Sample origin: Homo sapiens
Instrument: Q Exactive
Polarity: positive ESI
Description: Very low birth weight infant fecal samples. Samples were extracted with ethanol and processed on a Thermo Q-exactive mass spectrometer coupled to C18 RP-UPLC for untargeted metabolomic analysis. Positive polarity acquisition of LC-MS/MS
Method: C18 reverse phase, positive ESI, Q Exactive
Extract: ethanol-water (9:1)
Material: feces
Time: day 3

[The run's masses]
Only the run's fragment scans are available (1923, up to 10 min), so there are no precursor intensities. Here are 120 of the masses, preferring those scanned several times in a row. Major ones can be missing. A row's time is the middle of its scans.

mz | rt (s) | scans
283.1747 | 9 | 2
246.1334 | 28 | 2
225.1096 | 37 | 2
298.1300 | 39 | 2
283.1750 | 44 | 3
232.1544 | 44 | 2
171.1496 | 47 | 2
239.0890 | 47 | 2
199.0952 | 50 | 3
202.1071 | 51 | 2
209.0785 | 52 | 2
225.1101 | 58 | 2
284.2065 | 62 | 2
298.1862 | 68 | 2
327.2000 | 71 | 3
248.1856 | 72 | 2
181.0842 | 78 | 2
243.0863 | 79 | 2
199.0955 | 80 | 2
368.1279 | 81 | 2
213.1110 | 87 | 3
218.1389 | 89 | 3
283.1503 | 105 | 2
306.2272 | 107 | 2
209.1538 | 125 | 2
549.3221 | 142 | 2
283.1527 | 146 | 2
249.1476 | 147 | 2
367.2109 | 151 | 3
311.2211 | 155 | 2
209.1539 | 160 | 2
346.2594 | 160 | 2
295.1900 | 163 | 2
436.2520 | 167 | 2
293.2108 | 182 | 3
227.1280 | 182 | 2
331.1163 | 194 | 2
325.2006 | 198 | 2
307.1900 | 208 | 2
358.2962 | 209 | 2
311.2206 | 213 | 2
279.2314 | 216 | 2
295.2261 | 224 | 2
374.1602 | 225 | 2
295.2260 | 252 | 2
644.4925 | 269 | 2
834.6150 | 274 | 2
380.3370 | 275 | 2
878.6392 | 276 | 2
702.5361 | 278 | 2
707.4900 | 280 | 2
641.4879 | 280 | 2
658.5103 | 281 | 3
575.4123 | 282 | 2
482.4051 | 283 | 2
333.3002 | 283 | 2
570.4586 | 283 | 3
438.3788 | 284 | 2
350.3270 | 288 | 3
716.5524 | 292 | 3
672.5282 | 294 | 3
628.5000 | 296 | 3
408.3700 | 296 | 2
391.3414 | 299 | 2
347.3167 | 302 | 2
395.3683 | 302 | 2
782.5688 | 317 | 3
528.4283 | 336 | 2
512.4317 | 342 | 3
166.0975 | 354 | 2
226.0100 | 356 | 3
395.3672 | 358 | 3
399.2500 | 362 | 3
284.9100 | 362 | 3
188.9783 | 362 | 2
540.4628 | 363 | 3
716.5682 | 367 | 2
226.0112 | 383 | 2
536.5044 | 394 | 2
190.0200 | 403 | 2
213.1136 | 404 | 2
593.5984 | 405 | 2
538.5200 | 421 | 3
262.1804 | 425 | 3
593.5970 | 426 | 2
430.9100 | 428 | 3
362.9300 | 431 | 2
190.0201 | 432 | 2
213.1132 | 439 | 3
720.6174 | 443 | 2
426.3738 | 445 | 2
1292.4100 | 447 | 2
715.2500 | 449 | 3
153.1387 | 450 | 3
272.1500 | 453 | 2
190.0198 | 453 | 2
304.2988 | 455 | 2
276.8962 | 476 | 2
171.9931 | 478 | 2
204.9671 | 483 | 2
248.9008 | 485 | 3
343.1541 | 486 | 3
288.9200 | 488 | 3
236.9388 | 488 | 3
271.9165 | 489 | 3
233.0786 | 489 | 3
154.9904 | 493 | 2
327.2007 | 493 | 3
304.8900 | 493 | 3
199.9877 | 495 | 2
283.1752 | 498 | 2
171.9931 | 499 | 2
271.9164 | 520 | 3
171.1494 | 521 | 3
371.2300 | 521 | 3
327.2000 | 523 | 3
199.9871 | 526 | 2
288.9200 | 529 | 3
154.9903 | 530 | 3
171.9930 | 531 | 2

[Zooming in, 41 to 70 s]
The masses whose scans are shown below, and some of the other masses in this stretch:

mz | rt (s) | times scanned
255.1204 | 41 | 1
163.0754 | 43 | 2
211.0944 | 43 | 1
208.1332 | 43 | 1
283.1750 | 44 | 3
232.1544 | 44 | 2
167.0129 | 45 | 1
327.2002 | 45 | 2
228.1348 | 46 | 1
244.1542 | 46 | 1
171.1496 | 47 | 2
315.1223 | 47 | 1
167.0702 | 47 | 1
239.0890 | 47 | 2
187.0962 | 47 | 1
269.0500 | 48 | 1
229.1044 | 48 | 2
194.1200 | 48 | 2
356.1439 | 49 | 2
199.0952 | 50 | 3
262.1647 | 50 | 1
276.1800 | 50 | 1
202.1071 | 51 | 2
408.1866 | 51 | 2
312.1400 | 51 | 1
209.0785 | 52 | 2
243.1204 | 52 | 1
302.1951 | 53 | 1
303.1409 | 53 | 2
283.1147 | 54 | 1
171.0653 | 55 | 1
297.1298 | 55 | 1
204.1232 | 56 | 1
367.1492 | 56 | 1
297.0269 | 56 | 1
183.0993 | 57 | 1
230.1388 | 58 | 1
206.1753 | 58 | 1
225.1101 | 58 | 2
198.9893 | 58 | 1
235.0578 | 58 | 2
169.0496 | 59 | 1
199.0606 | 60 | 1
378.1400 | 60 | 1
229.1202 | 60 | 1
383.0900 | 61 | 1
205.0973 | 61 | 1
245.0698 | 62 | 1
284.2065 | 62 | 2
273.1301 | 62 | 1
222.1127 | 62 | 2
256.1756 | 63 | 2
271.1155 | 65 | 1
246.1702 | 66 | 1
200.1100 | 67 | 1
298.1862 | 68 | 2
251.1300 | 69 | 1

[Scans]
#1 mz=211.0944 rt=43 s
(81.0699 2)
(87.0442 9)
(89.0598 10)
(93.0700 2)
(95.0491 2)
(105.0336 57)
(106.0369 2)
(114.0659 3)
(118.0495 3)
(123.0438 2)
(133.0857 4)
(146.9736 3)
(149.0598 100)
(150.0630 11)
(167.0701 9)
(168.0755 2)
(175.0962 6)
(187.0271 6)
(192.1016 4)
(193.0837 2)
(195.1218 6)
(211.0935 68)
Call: Best ion formula, uncertain: C9H16NaO4+. This ion alone may not settle the call.

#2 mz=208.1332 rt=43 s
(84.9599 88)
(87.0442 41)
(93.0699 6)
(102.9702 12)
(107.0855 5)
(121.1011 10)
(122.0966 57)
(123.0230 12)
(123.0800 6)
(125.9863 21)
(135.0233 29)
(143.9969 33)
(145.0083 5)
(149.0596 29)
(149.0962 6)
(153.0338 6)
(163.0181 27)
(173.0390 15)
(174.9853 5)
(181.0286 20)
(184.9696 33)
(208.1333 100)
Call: Best ion formula, uncertain: C12H18NO2+. Much of the strong signal is not assigned to this ion.

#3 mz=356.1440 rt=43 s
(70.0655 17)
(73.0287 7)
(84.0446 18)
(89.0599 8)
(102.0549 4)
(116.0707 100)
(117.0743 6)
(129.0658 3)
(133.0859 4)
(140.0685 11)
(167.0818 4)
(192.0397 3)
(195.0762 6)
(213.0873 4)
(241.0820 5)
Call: Fragments: 116.0707 C5H10NO2+, 84.0446 C4H6NO+. Likely formula C15H21N3O7 ([M+H]+, ion C15H22N3O7+). Confidence 0.71.
Ranked candidates: Glu-Glu-Pro, NC(CCC(=O)O)C(=O)NC(CCC(=O)O)C(=O)N1CCCC1C(=O)O as [M+H-H2O]+ (18%); O=C(O)CCC(NC(=O)C1CCC(=O)N1)C(=O)N1CCCC1C(=O)O as [M+H]+ (in silico) (13%); something else (69%)

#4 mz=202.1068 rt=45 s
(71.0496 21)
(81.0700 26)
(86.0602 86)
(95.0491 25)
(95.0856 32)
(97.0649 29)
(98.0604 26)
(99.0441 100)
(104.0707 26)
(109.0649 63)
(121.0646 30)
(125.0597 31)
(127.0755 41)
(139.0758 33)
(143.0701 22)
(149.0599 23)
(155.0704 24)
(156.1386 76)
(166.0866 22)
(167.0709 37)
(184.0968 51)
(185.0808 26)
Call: [M+H]+ of C9H15NO4; best candidate, uncertain: 4-(4-oxopentanoylamino)butanoic acid, CC(=O)CCC(=O)NCCCC(=O)O. Confidence 0.59.
Ranked candidates for C9H15NO4 [M+H]+: 4-(4-oxopentanoylamino)butanoic acid, CC(=O)CCC(=O)NCCCC(=O)O (59%); something else (41%)

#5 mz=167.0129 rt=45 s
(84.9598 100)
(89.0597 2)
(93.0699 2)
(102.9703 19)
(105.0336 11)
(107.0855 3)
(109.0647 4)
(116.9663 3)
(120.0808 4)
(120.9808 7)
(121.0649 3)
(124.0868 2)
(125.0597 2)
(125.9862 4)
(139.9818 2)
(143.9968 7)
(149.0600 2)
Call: Reads as inorganic or metal-containing ion. Confidence 0.80.

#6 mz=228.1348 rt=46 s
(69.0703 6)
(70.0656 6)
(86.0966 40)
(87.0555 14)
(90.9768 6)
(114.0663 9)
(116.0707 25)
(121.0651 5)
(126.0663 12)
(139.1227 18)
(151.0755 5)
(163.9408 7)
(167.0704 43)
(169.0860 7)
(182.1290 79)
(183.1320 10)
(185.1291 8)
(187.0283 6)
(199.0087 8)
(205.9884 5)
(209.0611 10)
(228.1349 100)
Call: Likely formula C10H17N3O3 ([M+H]+, ion C10H18N3O3+). Confidence 0.86. Class: Carboxylic acids and derivatives.

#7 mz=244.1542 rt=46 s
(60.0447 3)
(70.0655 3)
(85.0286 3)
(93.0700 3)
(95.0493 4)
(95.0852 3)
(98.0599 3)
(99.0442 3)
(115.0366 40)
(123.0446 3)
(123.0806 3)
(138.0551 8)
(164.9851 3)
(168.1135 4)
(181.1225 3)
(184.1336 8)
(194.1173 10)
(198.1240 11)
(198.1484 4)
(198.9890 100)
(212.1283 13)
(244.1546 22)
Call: Best ion formula, uncertain: C12H22NO4+. A better scan would help confirm this. Much of the strong signal is not assigned to this ion.

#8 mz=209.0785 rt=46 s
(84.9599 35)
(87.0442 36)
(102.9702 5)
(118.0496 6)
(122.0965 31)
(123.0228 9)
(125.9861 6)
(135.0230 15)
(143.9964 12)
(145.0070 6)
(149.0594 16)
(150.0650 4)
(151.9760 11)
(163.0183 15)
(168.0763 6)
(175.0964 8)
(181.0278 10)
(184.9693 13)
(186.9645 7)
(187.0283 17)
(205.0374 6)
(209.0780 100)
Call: Ion formula C9H14NaO4+; adduct and structure open. This ion alone may not settle the call.

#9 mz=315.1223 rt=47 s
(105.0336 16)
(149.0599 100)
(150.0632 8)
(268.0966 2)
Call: Likely Diethylene glycol dibenzoate, O=C(OCCOCCOC(=O)c1ccccc1)c1ccccc1 (C18H18O5, [M+H]+). Confidence 0.84.
Ranked candidates for C18H18O5 [M+H]+: Diethylene glycol dibenzoate, O=C(OCCOCCOC(=O)c1ccccc1)c1ccccc1 (84%); something else (16%)

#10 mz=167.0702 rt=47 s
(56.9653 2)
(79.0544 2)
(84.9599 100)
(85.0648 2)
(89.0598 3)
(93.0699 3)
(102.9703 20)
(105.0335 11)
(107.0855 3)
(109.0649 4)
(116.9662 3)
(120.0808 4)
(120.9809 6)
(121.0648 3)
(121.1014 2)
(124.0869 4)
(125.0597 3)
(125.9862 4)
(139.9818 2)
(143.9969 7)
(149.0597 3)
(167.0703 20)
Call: Ion formula C9H11O3+; adduct and structure open. Much of the strong signal is not assigned to this ion.

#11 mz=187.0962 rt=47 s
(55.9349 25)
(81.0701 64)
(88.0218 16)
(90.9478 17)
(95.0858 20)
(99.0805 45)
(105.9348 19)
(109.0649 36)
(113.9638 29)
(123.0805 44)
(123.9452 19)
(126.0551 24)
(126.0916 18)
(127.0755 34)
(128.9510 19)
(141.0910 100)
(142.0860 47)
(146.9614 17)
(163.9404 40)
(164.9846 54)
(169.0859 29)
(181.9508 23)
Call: Ion formula C9H15O4+; adduct and structure open. A better scan would help confirm this. Confidence 0.97.

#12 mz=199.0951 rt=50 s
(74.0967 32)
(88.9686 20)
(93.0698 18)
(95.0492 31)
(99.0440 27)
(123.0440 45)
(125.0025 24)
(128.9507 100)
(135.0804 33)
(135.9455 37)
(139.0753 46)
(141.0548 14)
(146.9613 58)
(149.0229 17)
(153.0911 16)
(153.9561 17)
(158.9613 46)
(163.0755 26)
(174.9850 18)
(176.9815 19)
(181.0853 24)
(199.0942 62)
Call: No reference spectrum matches. No confident formula. Losses from the precursor: H2O to 181.0853, C2H4O2 to 139.0753. Fragments with one fitting formula: 93.0698 C7H9+.

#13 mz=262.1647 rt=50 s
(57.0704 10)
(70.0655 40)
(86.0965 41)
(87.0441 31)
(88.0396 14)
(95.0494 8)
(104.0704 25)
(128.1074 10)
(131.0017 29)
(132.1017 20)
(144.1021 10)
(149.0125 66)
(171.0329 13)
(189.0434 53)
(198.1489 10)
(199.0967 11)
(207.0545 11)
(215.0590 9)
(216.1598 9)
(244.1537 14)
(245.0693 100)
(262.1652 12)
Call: Best ion formula, uncertain: C12H24NO5+.

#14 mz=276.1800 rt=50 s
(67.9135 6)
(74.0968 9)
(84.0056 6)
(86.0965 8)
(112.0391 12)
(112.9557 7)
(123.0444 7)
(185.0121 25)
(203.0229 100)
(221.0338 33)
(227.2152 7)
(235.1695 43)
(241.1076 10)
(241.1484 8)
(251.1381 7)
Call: Best ion formula, uncertain: C13H26NO5+. A better scan would help confirm this. Much of the strong signal is not assigned to this ion.

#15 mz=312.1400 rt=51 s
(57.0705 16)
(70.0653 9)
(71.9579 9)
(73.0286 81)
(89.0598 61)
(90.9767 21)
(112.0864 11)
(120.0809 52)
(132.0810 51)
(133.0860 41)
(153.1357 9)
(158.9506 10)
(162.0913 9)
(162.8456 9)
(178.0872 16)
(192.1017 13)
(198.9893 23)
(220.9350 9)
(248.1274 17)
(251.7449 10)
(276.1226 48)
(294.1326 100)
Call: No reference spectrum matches. Tentative formulas, best first: C13H23NNaO6+ 0.30. Fragments with one fitting formula: 132.0810 C9H10N+, 120.0809 C8H10N+, 89.0598 C4H9O2+, 73.0286 C3H5O2+, 57.0705 C4H9+. Possible markers: 120.0809 (phenylalanine immonium), 89.0598 (polyethylene glycol unit).

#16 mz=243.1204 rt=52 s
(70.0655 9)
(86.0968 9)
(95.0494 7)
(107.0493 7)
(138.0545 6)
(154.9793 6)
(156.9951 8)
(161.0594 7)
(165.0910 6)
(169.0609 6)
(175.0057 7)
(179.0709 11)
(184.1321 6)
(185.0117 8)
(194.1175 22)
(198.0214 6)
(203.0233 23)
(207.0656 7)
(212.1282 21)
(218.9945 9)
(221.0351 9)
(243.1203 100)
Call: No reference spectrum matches. No confident formula. Fragments with one fitting formula: 86.0968 C5H12N+, 70.0655 C4H8N+. Possible markers: 86.0968 (leucine or isoleucine immonium), 70.0655 (proline immonium).

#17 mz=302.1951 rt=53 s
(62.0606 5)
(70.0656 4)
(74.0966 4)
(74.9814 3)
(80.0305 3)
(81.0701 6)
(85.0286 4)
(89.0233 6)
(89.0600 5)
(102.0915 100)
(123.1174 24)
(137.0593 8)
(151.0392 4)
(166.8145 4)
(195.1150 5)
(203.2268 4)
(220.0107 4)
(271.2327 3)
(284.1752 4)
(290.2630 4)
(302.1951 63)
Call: [M+H]+ of C15H27NO5; best candidate, uncertain: CC1(C)CC(OC(=O)CCC(=O)O)CC(C)(C)N1CCO. Confidence 0.61.
Ranked candidates for C15H27NO5 [M+H]+: CC1(C)CC(OC(=O)CCC(=O)O)CC(C)(C)N1CCO (61%); CC1(C)CC(O)CC(C)(C)N1CCOC(=O)CCC(=O)O (5%); CCON1C(C)(C)CC(OC(=O)CCC(=O)O)CC1(C)C (4%); CC(O)N1C(C)(C)CC(OC(=O)CCC(=O)O)CC1(C)C (3%); something else (27%)

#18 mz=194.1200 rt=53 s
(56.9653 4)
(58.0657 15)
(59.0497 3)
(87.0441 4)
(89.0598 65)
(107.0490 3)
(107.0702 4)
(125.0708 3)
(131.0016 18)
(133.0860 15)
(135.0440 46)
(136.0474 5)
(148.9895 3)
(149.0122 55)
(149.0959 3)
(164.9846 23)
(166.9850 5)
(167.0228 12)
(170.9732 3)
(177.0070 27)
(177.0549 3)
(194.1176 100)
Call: Likely formula C11H15NO2 ([M+H]+, ion C11H16NO2+).

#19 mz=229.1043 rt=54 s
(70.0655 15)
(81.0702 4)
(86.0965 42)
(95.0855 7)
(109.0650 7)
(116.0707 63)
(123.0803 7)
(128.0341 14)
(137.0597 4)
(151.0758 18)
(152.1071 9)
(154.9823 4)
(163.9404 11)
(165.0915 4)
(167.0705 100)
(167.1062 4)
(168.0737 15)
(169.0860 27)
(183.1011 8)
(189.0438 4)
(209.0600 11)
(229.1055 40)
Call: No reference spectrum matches. No confident formula. Fragments with one fitting formula: 86.0965 C5H12N+. Possible markers: 86.0965 (leucine or isoleucine immonium).

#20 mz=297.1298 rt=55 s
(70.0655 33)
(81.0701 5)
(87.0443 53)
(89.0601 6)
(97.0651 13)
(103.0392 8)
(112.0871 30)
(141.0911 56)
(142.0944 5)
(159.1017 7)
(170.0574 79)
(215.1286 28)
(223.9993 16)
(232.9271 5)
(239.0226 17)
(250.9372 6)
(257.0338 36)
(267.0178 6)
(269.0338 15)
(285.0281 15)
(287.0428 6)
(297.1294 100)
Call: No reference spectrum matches. No confident formula. Fragments with one fitting formula: 103.0392 C4H7O3+, 89.0601 C4H9O2+, 87.0443 C4H7O2+, 81.0701 C6H9+, 70.0655 C4H8N+. Possible markers: 70.0655 (proline immonium).

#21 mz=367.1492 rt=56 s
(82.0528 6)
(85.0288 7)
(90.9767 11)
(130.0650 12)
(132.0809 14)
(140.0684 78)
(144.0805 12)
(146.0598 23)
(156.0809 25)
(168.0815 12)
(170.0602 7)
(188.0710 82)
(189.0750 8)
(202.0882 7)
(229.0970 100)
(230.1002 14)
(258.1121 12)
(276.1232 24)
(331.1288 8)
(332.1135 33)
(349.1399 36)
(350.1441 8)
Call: [M+H]+ of C17H22N2O7; probably 1-beta-D-Glucopyranosyl-L-tryptophan, NC(Cc1cn(C2OC(CO)C(O)C(O)C2O)c2ccccc12)C(=O)O or a near isomer. Confidence 0.83.

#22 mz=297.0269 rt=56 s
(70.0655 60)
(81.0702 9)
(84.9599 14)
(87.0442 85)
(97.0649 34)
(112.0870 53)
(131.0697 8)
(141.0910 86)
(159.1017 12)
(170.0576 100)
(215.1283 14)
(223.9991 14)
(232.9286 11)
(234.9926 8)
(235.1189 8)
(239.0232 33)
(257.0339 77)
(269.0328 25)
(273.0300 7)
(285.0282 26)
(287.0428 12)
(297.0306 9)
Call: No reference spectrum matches. No confident formula. Losses from the precursor: CO to 269.0328. Fragments with one fitting formula: 87.0442 C4H7O2+, 81.0702 C6H9+, 70.0655 C4H8N+. Possible markers: 70.0655 (proline immonium).

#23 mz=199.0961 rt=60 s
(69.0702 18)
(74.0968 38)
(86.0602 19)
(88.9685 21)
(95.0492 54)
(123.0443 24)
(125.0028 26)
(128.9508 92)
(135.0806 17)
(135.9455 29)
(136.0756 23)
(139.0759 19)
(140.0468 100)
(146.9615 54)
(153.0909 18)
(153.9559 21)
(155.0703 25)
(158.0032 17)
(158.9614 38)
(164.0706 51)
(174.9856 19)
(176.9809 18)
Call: Assigned product ions: 155.0703 C8H11O3+, 139.0759 C8H11O2+, 123.0443 C7H7O2+, 95.0492 C6H7O+. Likely formula C10H14O4 ([M+H]+, ion C10H15O4+). Much of the strong signal is not assigned to this ion.

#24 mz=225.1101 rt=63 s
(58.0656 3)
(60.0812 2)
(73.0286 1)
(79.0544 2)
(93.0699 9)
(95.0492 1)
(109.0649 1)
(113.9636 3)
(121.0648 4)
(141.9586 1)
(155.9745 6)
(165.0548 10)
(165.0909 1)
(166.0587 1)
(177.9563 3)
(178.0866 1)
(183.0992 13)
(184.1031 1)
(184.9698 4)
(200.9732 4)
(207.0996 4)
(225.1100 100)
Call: Best ion formula, uncertain: C10H18NaO4+. A better scan would help confirm this.

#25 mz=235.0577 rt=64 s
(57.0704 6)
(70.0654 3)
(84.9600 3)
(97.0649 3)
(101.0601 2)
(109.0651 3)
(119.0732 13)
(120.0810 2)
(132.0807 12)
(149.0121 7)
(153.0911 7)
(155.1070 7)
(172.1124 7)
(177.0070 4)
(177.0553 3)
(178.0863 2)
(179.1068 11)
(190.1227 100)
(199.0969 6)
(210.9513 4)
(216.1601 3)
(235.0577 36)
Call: Best ion formula, uncertain: C10H12NaO5+. This ion alone may not settle the call. Much of the strong signal is not assigned to this ion.

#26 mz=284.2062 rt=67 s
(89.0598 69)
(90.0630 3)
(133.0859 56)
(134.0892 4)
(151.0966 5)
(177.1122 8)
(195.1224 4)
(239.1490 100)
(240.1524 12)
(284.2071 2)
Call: [M+NH4]+ of C12H26O6; best candidate, uncertain: 3,6,9,12,15-Pentaoxaheptadecan-1-ol, CCOCCOCCOCCOCCOCCO. Confidence 0.55. Class: Organooxygen compounds.
Ranked candidates for C12H26O6 [M+NH4]+: 3,6,9,12,15-Pentaoxaheptadecan-1-ol, CCOCCOCCOCCOCCOCCO (55%); something else (45%)

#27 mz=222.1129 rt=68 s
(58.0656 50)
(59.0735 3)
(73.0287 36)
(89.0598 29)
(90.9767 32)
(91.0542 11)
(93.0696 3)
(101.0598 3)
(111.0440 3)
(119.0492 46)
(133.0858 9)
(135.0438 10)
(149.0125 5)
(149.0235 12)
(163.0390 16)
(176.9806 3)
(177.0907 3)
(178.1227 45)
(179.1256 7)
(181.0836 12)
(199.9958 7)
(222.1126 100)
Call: Best ion formula, uncertain: C12H16NO3+. Confidence 0.61.

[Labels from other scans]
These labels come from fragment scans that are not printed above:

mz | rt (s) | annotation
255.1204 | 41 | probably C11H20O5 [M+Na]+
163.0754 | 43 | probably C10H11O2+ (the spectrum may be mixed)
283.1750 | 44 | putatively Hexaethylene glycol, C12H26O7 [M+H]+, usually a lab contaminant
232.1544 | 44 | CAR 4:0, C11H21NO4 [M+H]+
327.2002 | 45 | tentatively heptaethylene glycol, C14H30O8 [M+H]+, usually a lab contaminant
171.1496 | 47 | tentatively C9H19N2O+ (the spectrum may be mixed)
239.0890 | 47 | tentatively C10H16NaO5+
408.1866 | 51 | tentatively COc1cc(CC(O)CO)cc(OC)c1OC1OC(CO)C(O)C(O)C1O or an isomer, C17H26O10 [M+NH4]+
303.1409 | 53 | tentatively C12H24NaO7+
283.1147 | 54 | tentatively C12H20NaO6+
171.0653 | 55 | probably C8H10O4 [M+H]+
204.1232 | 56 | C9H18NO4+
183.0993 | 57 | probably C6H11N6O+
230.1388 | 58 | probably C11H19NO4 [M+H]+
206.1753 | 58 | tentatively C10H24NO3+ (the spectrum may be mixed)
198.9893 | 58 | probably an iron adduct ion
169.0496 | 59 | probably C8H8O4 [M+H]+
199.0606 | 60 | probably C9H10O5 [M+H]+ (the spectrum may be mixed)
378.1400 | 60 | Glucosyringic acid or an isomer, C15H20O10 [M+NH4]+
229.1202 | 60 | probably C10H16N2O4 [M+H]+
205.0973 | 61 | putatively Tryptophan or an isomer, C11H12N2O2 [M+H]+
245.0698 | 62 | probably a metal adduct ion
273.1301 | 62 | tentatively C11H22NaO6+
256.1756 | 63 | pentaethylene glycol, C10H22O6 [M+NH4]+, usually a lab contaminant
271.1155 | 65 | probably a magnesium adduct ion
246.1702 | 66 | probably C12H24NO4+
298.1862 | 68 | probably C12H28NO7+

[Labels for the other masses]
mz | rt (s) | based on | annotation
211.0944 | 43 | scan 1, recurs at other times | tentatively C9H16NaO4+ (perhaps background, or a peak's tail)
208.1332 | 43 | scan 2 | tentatively C12H18NO2+ (the spectrum may be mixed)
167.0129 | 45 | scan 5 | probably an inorganic or metal-containing ion
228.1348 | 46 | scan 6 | probably C10H17N3O3 [M+H]+
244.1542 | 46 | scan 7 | tentatively C12H22NO4+ (the spectrum may be mixed)
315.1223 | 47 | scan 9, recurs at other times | likely Diethylene glycol dibenzoate, C18H18O5 [M+H]+, usually a lab contaminant (perhaps background, or a peak's tail)
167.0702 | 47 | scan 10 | probably C9H11O3+ (the spectrum may be mixed)
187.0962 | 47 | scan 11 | probably C9H15O4+
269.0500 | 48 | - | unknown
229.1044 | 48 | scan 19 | unknown
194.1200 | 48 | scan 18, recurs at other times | probably C11H15NO2 [M+H]+ (perhaps background, or a peak's tail)
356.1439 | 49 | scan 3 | probably C15H21N3O7 [M+H]+
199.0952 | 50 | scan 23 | probably C10H14O4 [M+H]+ (the spectrum may be mixed)
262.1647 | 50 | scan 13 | tentatively C12H24NO5+
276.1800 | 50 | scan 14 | tentatively C13H26NO5+ (the spectrum may be mixed)
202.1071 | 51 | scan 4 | tentatively 4-(4-oxopentanoylamino)butanoic acid, C9H15NO4 [M+H]+
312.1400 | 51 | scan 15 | unknown
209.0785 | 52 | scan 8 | probably C9H14NaO4+
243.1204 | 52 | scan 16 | unknown
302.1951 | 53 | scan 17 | tentatively CC1(C)CC(OC(=O)CCC(=O)O)CC(C)(C)N1CCO, C15H27NO5 [M+H]+, usually a lab contaminant
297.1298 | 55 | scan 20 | unknown
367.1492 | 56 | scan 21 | likely 1-beta-D-Glucopyranosyl-L-tryptophan or an isomer, C17H22N2O7 [M+H]+
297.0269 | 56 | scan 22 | unknown
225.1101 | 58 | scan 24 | tentatively C10H18NaO4+
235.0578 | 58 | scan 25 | tentatively C10H12NaO5+ (the spectrum may be mixed)
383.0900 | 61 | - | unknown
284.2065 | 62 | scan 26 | tentatively 3,6,9,12,15-Pentaoxaheptadecan-1-ol, C12H26O6 [M+NH4]+, usually a lab contaminant
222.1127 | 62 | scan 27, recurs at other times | tentatively C12H16NO3+ (perhaps background, or a peak's tail)
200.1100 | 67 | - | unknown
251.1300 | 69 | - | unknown